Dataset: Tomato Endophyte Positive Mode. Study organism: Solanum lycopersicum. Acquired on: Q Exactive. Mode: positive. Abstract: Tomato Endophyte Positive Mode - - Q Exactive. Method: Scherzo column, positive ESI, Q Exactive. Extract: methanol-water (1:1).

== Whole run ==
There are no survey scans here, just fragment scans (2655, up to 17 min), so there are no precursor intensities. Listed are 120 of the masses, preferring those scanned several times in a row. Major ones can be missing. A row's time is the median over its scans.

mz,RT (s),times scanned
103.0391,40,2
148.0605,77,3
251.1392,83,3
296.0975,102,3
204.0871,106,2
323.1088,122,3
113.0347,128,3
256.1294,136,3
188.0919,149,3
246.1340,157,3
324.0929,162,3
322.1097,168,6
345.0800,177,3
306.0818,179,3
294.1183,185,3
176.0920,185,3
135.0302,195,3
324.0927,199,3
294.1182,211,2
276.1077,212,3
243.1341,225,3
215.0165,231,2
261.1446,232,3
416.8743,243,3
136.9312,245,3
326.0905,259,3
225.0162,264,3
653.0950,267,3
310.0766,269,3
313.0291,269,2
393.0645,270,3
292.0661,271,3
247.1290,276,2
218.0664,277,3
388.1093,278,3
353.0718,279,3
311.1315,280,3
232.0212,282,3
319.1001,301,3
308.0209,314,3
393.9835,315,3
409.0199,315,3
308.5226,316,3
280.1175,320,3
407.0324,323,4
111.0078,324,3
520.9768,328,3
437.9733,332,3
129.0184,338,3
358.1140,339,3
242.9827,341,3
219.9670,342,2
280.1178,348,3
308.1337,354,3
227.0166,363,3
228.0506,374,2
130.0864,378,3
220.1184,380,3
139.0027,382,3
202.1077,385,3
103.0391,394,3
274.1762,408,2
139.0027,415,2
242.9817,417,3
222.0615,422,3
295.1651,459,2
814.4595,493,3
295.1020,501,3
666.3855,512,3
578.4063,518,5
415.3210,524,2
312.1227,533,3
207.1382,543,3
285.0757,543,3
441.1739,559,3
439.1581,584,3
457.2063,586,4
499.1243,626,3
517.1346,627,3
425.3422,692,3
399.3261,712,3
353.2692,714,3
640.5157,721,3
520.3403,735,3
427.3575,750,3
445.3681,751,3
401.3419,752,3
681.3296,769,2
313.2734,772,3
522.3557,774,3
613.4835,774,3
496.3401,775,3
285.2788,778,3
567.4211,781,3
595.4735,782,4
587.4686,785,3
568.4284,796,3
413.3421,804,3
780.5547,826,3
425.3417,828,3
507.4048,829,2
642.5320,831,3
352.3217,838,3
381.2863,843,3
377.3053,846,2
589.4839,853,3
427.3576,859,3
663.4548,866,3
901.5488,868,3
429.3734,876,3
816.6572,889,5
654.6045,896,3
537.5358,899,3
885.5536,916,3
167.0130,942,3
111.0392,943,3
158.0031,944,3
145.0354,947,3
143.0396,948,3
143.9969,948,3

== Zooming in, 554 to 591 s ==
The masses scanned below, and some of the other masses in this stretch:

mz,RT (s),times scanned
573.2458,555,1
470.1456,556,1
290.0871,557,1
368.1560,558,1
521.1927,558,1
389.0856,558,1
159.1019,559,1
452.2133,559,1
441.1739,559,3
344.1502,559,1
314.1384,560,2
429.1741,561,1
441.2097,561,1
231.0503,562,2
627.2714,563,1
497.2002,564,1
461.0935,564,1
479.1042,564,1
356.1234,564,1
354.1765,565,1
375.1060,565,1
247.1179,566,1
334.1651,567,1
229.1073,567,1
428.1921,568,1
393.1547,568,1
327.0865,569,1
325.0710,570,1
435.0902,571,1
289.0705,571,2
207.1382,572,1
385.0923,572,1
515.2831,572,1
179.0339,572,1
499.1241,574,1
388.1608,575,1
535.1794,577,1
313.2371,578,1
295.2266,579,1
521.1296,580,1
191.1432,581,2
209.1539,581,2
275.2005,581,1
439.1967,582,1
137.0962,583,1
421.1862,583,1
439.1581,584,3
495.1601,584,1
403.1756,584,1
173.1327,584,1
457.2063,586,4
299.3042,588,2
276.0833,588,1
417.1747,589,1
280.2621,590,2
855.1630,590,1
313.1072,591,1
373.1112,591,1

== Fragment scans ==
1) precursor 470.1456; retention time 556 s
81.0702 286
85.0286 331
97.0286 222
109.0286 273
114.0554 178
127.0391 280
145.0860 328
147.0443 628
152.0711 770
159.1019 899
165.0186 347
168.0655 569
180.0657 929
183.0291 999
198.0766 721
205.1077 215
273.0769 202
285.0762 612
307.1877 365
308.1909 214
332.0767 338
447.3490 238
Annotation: Ranked ion formulas (unconfirmed): C24H24NO9+, score 0.70. Under C24H24NO9+: assigned ions: 332.0767 C16H14NO7+, 285.0762 C16H13O5+, 273.0769 C15H13O5+, 198.0766 C9H12NO4+, 183.0291 C8H7O5+, 180.0657 C9H10NO3+, 168.0655 C8H10NO3+, 165.0186 C8H5O4+, 159.1019 C8H15O3+, 152.0711 C8H10NO2+, 147.0443 C9H7O2+, 145.0860 C7H13O3+, 127.0391 C6H7O3+, 109.0286 C6H5O2+, 97.0286 C5H5O2+, 85.0286 C4H5O2+, 81.0702 C6H9+. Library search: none.

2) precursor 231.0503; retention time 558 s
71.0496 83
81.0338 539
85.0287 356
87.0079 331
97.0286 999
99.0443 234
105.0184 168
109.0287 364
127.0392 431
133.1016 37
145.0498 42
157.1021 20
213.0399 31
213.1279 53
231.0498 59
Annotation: Composition C9H11O7+; not identified further.
Assigned peaks: 231.0498 precursor; 145.0498 C6H9O4+ loss of C3H2O3; 127.0392 C6H7O3+; 109.0287 C6H5O2+; 105.0184 C3H5O4+; 99.0443 C5H7O2+; 97.0286 C5H5O2+; 87.0079 C3H3O3+; 85.0287 C4H5O2+; 81.0338 C5H5O+; 71.0496 C4H7O+

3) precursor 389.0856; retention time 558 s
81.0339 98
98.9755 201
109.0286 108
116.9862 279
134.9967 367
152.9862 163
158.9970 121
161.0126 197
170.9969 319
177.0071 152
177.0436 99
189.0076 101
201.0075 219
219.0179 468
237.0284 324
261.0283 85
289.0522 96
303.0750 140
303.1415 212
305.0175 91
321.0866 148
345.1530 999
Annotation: Tentative composition C14H22KO10+. This ion alone may not settle the call. Some main peaks are unassigned, so the spectrum may be mixed.

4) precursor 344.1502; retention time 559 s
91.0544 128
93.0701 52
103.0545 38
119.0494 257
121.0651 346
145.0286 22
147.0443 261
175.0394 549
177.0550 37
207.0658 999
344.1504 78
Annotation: C19H21NO5, seen as [M+H]+. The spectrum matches N-trans-Sinapoyltyramine, COc1cc(C=CC(=O)NCCc2ccc(O)cc2)cc(OC)c1O (MSI level 2). Class: Phenylpropanoids and polyketides / Cinnamic acids and derivatives.
Assigned peaks: 344.1504 precursor; 207.0658 C11H11O4+; 175.0394 C10H7O3+; 147.0443 C9H7O2+ coumaroyl acylium; 145.0286 C9H5O2+; 121.0651 C8H9O+; 119.0494 C8H7O+; 103.0545 C8H7+; 93.0701 C7H9+; 91.0544 C7H7+ benzyl/tropylium

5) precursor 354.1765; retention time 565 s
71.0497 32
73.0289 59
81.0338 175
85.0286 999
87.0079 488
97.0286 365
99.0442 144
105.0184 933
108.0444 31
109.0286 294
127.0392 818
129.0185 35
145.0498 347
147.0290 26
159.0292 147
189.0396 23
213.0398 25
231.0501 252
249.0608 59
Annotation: C14H28NO9+; most likely C14H24O9 as [M+NH4]+. No structure assigned. Class: Fatty Acyls.
Candidates for C14H24O9 [M+NH4]+, with the chance of each: CC(C)CCOC1OC(COC(=O)CC(=O)O)C(O)C(O)C1O (in silico) 0.07; CCCCCOC1OC(COC(=O)CC(=O)O)C(O)C(O)C1O (in silico) 0.05; none of these 0.88
Assigned peaks: 159.0292 C6H7O5+; 145.0498 C6H9O4+; 127.0392 C6H7O3+; 109.0286 C6H5O2+; 105.0184 C3H5O4+; 99.0442 C5H7O2+; 97.0286 C5H5O2+; 87.0079 C3H3O3+; 85.0286 C4H5O2+; 81.0338 C5H5O+; 73.0289 C3H5O2+

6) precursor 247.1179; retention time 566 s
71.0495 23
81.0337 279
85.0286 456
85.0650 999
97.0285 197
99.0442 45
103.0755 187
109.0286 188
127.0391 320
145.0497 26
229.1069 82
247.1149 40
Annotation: Composition C11H19O6+; not identified further.
Assigned peaks: 229.1069 C11H17O5+ loss of H2O; 127.0391 C6H7O3+; 109.0286 C6H5O2+; 103.0755 C5H11O2+; 99.0442 C5H7O2+; 97.0285 C5H5O2+; 85.0650 C5H9O+; 85.0286 C4H5O2+; 81.0337 C5H5O+

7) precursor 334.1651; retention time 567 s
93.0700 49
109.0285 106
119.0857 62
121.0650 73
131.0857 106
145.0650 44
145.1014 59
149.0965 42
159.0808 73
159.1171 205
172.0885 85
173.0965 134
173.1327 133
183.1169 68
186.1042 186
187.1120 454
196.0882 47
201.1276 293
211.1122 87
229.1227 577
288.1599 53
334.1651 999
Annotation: Composition C18H24NO5+; not identified further. Class: Prenol lipids.
Assigned peaks: 334.1651 precursor; 288.1599 C17H22NO3+ loss of CH2O2; 229.1227 C15H17O2+; 211.1122 C15H15O+; 201.1276 C14H17O+; 187.1120 C13H15O+; 186.1042 C13H14O+•; 183.1169 C14H15+; 173.1327 C13H17+; 173.0965 C12H13O+; 172.0885 C12H12O+•; 159.1171 C12H15+; 159.0808 C11H11O+; 149.0965 C10H13O+; 145.1014 C11H13+; 145.0650 C10H9O+; 131.0857 C10H11+; 121.0650 C8H9O+; 119.0857 C9H11+; 109.0285 C6H5O2+; 93.0700 C7H9+

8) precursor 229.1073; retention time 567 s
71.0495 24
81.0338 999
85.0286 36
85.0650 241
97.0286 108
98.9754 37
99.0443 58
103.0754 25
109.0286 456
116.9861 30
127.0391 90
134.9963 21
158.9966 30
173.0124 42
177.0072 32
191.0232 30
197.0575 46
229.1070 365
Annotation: Composition C11H17O5+; not identified further.
Assigned peaks: 229.1070 precursor; 127.0391 C6H7O3+; 109.0286 C6H5O2+; 99.0443 C5H7O2+; 97.0286 C5H5O2+; 85.0650 C5H9O+; 81.0338 C5H5O+

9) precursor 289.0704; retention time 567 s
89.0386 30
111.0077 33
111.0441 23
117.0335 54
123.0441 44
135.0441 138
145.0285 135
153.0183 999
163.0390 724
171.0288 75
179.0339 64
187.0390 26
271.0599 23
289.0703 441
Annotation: Level 2: Eriodictyol | C15H12O6 | [M+H]+ | O=C1CC(c2ccc(O)c(O)c2)Oc2cc(O)cc(O)c21 The isomer O=C1c2cc(O)cc(O)c2OCC1c1ccc(O)c(O)c1 fits about as well. Class: Phenylpropanoids and polyketides > Flavonoids.
Assigned peaks: 289.0703 precursor; 271.0599 C15H11O5+ loss of H2O; 187.0390 C11H7O3+; 179.0339 C9H7O4+; 171.0288 C7H7O5+; 163.0390 C9H7O3+; 153.0183 C7H5O4+; 145.0285 C9H5O2+; 135.0441 C8H7O2+; 123.0441 C7H7O2+; 117.0335 C8H5O+; 111.0441 C6H7O2+; 111.0077 C5H3O3+

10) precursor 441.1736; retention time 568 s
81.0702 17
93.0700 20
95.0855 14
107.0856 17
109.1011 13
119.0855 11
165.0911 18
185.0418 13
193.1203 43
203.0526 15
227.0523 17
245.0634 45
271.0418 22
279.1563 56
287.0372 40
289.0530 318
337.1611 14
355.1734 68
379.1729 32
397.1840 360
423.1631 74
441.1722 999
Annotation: C19H30NaO10+; most likely C19H30O10 as [M+Na]+. No structure assigned.
Candidates for C19H30O10 [M+Na]+, with the chance of each: CC(C)C1=CC(OC2OC(COC(=O)CC(=O)O)C(O)C(O)C2O)C(C)(O)CC1 0.12; C=CC(C)(O)CCC=C(C)COC1OC(COC(=O)CC(=O)O)C(O)C(O)C1O (in silico) 0.08; none of these 0.80
Assigned peaks: 441.1722 precursor; 423.1631 C19H28NaO9+ loss of H2O; 397.1840 C18H30NaO8+ loss of CO2; 379.1729 C18H28NaO7+ loss of CH2O3; 355.1734 C16H28NaO7+ loss of C3H2O3; 289.0530 C9H14NaO9+; 287.0372 C9H12NaO9+; 279.1563 C14H24NaO4+; 271.0418 C9H12NaO8+; 245.0634 C8H14NaO7+; 227.0523 C8H12NaO6+; 203.0526 C6H12NaO6+; 193.1203 C10H18NaO2+; 165.0911 C10H13O2+; 107.0856 C8H11+; 95.0855 C7H11+; 93.0700 C7H9+; 81.0702 C6H9+

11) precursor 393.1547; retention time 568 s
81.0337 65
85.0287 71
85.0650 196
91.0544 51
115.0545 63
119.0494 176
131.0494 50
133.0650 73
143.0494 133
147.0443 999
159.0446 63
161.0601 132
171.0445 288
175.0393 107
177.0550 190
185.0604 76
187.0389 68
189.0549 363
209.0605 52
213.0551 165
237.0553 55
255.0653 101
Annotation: Tentative composition C20H25O8+.
Assigned peaks: 213.0551 C13H9O3+; 209.0605 C14H9O2+; 189.0549 C11H9O3+; 187.0389 C11H7O3+; 185.0604 C12H9O2+; 177.0550 C10H9O3+; 175.0393 C10H7O3+; 171.0445 C11H7O2+; 161.0601 C10H9O2+; 159.0446 C10H7O2+; 147.0443 C9H7O2+; 143.0494 C10H7O+; 133.0650 C9H9O+; 131.0494 C9H7O+; 119.0494 C8H7O+; 115.0545 C9H7+; 91.0544 C7H7+; 85.0650 C5H9O+; 85.0287 C4H5O2+; 81.0337 C5H5O+

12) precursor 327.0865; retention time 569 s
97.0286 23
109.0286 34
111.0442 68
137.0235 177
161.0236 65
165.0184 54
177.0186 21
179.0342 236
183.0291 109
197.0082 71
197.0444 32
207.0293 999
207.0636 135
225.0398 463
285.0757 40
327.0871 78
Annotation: Composition C18H15O6+; not identified further.
Assigned peaks: 327.0871 precursor; 285.0757 C16H13O5+ loss of C2H2O; 225.0398 C10H9O6+; 207.0293 C10H7O5+; 197.0082 C8H5O6+; 183.0291 C8H7O5+; 179.0342 C9H7O4+; 165.0184 C8H5O4+; 161.0236 C9H5O3+; 137.0235 C7H5O3+; 111.0442 C6H7O2+

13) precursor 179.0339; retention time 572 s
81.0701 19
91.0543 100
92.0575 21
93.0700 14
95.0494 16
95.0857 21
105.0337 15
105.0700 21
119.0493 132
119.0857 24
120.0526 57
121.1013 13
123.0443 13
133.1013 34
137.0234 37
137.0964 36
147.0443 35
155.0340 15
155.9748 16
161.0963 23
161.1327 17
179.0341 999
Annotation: Composition C9H7O4+; not identified further. Possibly formed in the source.

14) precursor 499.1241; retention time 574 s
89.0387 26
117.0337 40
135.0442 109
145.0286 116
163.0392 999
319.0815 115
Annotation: [M+H-H2O]+ of Isochlorogenic acid A (C25H24O12); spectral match. C(=CC(=O)OC1CC(O)(C(=O)O)CC(OC(=O)C=Cc2ccc(O)c(O)c2)C1O)c1ccc(O)c(O)c1 The spectrum does not separate it from Cynarin (O=C(C=Cc1ccc(O)c(O)c1)OC1CC(OC(=O)C=Cc2ccc(O)c(O)c2)(C(=O)O)CC(O)C1O). Class: Organic oxygen compounds > Organooxygen compounds.
Assigned peaks: 319.0815 C16H15O7+; 163.0392 C9H7O3+; 145.0286 C9H5O2+; 135.0442 C8H7O2+; 117.0337 C8H5O+; 89.0387 C7H5+

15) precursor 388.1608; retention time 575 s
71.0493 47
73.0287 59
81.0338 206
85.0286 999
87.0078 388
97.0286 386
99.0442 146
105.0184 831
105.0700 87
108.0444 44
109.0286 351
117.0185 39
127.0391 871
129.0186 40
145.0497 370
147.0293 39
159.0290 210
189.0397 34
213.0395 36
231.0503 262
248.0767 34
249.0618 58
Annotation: C17H26NO9+; most likely C17H22O9 as [M+NH4]+. No structure assigned. Class: Organooxygen compounds.
Candidates for C17H22O9 [M+NH4]+, with the chance of each: O=C(O)CC(=O)OCC1OC(OCCc2ccccc2)C(O)C(O)C1O (in silico) 0.15; none of these 0.85
Assigned peaks: 249.0618 C9H13O8+; 231.0503 C9H11O7+; 159.0290 C6H7O5+; 145.0497 C6H9O4+; 129.0186 C5H5O4+; 127.0391 C6H7O3+; 109.0286 C6H5O2+; 105.0700 C8H9+; 105.0184 C3H5O4+; 99.0442 C5H7O2+; 97.0286 C5H5O2+; 87.0078 C3H3O3+; 85.0286 C4H5O2+; 81.0338 C5H5O+; 73.0287 C3H5O2+; 71.0493 C4H7O+

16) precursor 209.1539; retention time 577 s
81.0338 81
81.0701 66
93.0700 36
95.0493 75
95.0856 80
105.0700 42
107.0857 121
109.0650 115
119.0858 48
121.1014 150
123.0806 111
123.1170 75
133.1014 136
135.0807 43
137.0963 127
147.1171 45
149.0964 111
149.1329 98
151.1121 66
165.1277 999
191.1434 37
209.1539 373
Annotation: Composition C13H21O2+; not identified further.
Assigned peaks: 209.1539 precursor; 165.1277 C11H17O+ loss of C2H4O; 151.1121 C10H15O+ loss of C3H6O; 149.1329 C11H17+ loss of C2H4O2; 149.0964 C10H13O+ loss of C3H8O; 147.1171 C11H15+ loss of C2H6O2; 137.0963 C9H13O+ loss of C4H8O; 135.0807 C9H11O+ loss of C4H10O; 133.1014 C10H13+ loss of C3H8O2; 123.1170 C9H15+ loss of C4H6O2; 123.0806 C8H11O+ loss of C5H10O; 121.1014 C9H13+ loss of C4H8O2; 119.0858 C9H11+ loss of C4H10O2; 109.0650 C7H9O+; 107.0857 C8H11+; 105.0700 C8H9+; 95.0856 C7H11+; 95.0493 C6H7O+; 81.0701 C6H9+; 81.0338 C5H5O+

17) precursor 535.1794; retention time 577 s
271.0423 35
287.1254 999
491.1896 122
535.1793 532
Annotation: C24H32NaO12+; most likely C24H32O12 as [M+Na]+. No structure assigned.
Assigned peaks: 535.1793 precursor; 491.1896 C23H32NaO10+ loss of CO2; 287.1254 C15H20NaO4+

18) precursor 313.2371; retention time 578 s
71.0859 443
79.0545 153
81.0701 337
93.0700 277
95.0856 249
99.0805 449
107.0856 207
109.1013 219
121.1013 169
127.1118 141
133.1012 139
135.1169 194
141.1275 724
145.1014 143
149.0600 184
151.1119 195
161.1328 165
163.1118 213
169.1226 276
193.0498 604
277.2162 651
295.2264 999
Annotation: Level 3: related to FA 18:2;O, with +O (+15.9949 Da). So [M+H]+ of C18H32O4. Treat the relationship as a lead only.
Assigned peaks: 295.2264 C18H31O3+ loss of H2O; 277.2162 C18H29O2+ loss of 2 H2O; 169.1226 C10H17O2+; 163.1118 C11H15O+; 161.1328 C12H17+; 151.1119 C10H15O+; 145.1014 C11H13+; 135.1169 C10H15+; 133.1012 C10H13+; 127.1118 C8H15O+; 121.1013 C9H13+; 109.1013 C8H13+; 107.0856 C8H11+; 99.0805 C6H11O+; 95.0856 C7H11+; 93.0700 C7H9+; 81.0701 C6H9+; 79.0545 C6H7+; 71.0859 C5H11+

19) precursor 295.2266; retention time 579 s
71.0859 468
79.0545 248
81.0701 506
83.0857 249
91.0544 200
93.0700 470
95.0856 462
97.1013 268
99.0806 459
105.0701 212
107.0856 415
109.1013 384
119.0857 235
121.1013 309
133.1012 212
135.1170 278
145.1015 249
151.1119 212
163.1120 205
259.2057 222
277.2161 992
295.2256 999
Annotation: Elutes with scan 18, and together they fit one molecule, C18H32O4, as [M+H]+ there and [M+H-H2O]+ here. So this ion is probably C18H31O3+.
Assigned peaks: 295.2256 precursor; 277.2161 C18H29O2+ loss of H2O; 259.2057 C18H27O+ loss of 2 H2O; 163.1120 C11H15O+; 151.1119 C10H15O+; 145.1015 C11H13+; 135.1170 C10H15+; 133.1012 C10H13+; 121.1013 C9H13+; 119.0857 C9H11+; 109.1013 C8H13+; 107.0856 C8H11+; 105.0701 C8H9+; 99.0806 C6H11O+; 97.1013 C7H13+; 95.0856 C7H11+; 93.0700 C7H9+; 91.0544 C7H7+; 83.0857 C6H11+; 81.0701 C6H9+; 79.0545 C6H7+; 71.0859 C5H11+

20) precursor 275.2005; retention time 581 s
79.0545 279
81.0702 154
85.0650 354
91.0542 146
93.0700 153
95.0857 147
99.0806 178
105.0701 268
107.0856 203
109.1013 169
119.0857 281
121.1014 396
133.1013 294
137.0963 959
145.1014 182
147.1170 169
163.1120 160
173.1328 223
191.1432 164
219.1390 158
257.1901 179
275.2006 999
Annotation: Composition C18H27O2+; not identified further.
Assigned peaks: 275.2006 precursor; 257.1901 C18H25O+ loss of H2O; 219.1390 C14H19O2+ loss of C4H8; 191.1432 C13H19O+ loss of C5H8O; 173.1328 C13H17+; 163.1120 C11H15O+; 147.1170 C11H15+; 145.1014 C11H13+; 137.0963 C9H13O+; 133.1013 C10H13+; 121.1014 C9H13+; 119.0857 C9H11+; 109.1013 C8H13+; 107.0856 C8H11+; 105.0701 C8H9+; 99.0806 C6H11O+; 95.0857 C7H11+; 93.0700 C7H9+; 91.0542 C7H7+; 85.0650 C5H9O+; 81.0702 C6H9+; 79.0545 C6H7+

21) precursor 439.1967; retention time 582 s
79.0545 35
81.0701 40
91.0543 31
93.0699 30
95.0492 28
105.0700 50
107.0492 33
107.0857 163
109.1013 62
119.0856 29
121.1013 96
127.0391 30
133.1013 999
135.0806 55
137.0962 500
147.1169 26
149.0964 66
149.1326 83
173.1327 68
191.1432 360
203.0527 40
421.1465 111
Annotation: Composition C22H31O9+; not identified further.
Assigned peaks: 191.1432 C13H19O+; 173.1327 C13H17+; 149.1326 C11H17+; 149.0964 C10H13O+; 137.0962 C9H13O+; 135.0806 C9H11O+; 133.1013 C10H13+; 121.1013 C9H13+; 109.1013 C8H13+; 107.0857 C8H11+; 105.0700 C8H9+; 81.0701 C6H9+

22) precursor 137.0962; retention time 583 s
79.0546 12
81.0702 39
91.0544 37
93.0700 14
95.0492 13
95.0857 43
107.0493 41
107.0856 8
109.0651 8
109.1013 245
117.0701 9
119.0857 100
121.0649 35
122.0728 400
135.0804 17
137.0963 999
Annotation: Composition C9H13O+; not identified further.
Assigned peaks: 137.0963 precursor; 122.0728 C8H10O+•; 121.0649 C8H9O+ loss of CH4; 119.0857 C9H11+ loss of H2O; 109.1013 C8H13+ loss of CO; 107.0493 C7H7O+ loss of C2H6; 95.0857 C7H11+ loss of C2H2O; 91.0544 C7H7+ loss of C2H6O; 81.0702 C6H9+ loss of C3H4O

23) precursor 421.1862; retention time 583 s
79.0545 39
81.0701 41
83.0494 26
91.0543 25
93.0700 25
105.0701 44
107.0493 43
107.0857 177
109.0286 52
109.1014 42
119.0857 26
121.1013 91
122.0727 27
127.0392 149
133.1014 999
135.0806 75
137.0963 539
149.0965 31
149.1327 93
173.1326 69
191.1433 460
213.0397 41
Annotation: Composition C22H29O8+; not identified further.
Assigned peaks: 213.0397 C9H9O6+; 191.1433 C13H19O+; 173.1326 C13H17+; 149.1327 C11H17+; 137.0963 C9H13O+; 135.0806 C9H11O+; 133.1014 C10H13+; 127.0392 C6H7O3+; 121.1013 C9H13+; 109.1014 C8H13+; 109.0286 C6H5O2+; 107.0857 C8H11+; 107.0493 C7H7O+; 105.0701 C8H9+; 81.0701 C6H9+

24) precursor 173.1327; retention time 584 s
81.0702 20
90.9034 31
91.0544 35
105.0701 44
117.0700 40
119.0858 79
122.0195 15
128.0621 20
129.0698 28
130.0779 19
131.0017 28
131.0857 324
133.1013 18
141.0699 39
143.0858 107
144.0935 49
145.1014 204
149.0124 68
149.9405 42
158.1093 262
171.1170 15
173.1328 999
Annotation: Composition C13H17+; not identified further.
Candidates, with the chance of each: 1,1,6-Trimethyl-1,2-dihydronaphthalene, Cc1ccc2c(c1)C=CCC2(C)C as [M+H]+ 0.19; 4,6,7-trimethyl-1,2,3,4-tetrahydronaphthalen-1-ol, Cc1cc2c(cc1C)C(O)CCC2C as [M+H-H2O]+ 0.09; 2,2,4,7-tetramethyl-1,3-dihydroinden-1-ol, Cc1ccc(C)c2c1CC(C)(C)C2O as [M+H-H2O]+ 0.05; none of these 0.67
Assigned peaks: 173.1328 precursor; 158.1093 C12H14+•; 145.1014 C11H13+ loss of C2H4; 144.0935 C11H12+•; 143.0858 C11H11+ loss of C2H6; 133.1013 C10H13+ loss of C3H4; 131.0857 C10H11+ loss of C3H6; 129.0698 C10H9+ loss of C3H8; 119.0858 C9H11+ loss of C4H6; 117.0700 C9H9+ loss of C4H8; 105.0701 C8H9+ loss of C5H8; 91.0544 C7H7+ loss of C6H10; 81.0702 C6H9+ loss of C7H8

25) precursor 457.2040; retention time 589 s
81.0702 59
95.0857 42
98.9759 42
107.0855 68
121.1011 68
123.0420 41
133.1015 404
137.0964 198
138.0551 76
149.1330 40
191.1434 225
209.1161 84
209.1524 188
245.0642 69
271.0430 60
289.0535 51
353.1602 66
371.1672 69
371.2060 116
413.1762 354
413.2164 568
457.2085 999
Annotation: Fragments with one fitting formula: 149.1330 C11H17+, 138.0551 C7H8NO2+, 137.0964 C9H13O+, 133.1015 C10H13+, 121.1011 C9H13+, 107.0855 C8H11+, 95.0857 C7H11+, 81.0702 C6H9+. Formula: undetermined. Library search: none.

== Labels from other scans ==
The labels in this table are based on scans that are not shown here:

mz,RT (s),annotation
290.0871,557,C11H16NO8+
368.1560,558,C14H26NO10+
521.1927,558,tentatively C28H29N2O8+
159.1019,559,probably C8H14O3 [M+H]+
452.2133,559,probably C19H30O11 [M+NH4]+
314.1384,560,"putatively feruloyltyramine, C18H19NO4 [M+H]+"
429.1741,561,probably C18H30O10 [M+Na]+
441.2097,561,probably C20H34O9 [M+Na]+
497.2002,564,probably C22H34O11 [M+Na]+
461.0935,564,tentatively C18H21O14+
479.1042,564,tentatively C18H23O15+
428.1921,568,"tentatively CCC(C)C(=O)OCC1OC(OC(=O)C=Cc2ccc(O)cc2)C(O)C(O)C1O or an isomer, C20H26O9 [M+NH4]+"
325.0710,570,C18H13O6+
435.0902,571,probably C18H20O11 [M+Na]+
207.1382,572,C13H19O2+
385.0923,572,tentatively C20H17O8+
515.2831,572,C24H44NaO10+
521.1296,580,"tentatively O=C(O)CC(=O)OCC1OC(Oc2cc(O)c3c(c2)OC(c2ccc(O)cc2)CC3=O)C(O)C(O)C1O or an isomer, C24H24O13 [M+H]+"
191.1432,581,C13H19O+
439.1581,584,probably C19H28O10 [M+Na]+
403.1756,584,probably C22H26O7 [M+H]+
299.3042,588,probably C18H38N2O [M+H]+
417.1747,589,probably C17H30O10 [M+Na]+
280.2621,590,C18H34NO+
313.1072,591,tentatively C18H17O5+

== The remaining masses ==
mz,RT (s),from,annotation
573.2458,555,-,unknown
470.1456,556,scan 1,unknown
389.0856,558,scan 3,tentatively C14H22KO10+ (the spectrum may be mixed)
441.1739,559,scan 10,probably C19H30O10 [M+Na]+
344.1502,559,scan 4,"putatively N-trans-Sinapoyltyramine, C19H21NO5 [M+H]+"
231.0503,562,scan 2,C9H11O7+
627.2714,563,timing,probably [2M+H]+ of the molecule that gives 314.1384 (putatively feruloyltyramine)
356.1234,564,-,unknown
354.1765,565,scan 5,probably C14H24O9 [M+NH4]+
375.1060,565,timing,probably [M+K]+ of the molecule that gives 354.1765 (C14H24O9)
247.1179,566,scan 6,C11H19O6+
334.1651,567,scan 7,C18H24NO5+
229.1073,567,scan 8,C11H17O5+
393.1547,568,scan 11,tentatively C20H25O8+
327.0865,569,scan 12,C18H15O6+
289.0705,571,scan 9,"putatively Eriodictyol or an isomer, C15H12O6 [M+H]+"
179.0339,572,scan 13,probably C9H7O4+
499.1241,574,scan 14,"putatively Isochlorogenic acid A or an isomer, C25H24O12 [M+H-H2O]+"
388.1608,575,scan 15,probably C17H22O9 [M+NH4]+
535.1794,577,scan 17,probably C24H32O12 [M+Na]+
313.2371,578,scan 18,probably C18H32O4 [M+H]+
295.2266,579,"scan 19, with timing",probably [M+H-H2O]+ of the molecule that gives 313.2371 (C18H32O4)
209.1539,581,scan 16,C13H21O2+
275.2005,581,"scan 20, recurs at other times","C18H27O2+ (perhaps background, or a peak's tail)"
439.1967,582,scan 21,C22H31O9+
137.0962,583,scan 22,C9H13O+
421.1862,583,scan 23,C22H29O8+
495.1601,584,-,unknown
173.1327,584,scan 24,C13H17+
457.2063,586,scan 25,unknown
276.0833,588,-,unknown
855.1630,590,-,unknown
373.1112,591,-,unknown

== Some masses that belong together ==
- At 560 s, 2 masses probably come from one molecule, putatively feruloyltyramine (C18H19NO4): 314.1384 [M+H]+ and 627.2714 [2M+H]+.
- At 565 s, 2 masses probably come from one molecule, C14H24O9: 354.1765 [M+NH4]+ and 375.1060 [M+K]+.
- At 578 s, 2 masses probably come from one molecule, C18H32O4: 313.2371 [M+H]+ and 295.2266 [M+H-H2O]+.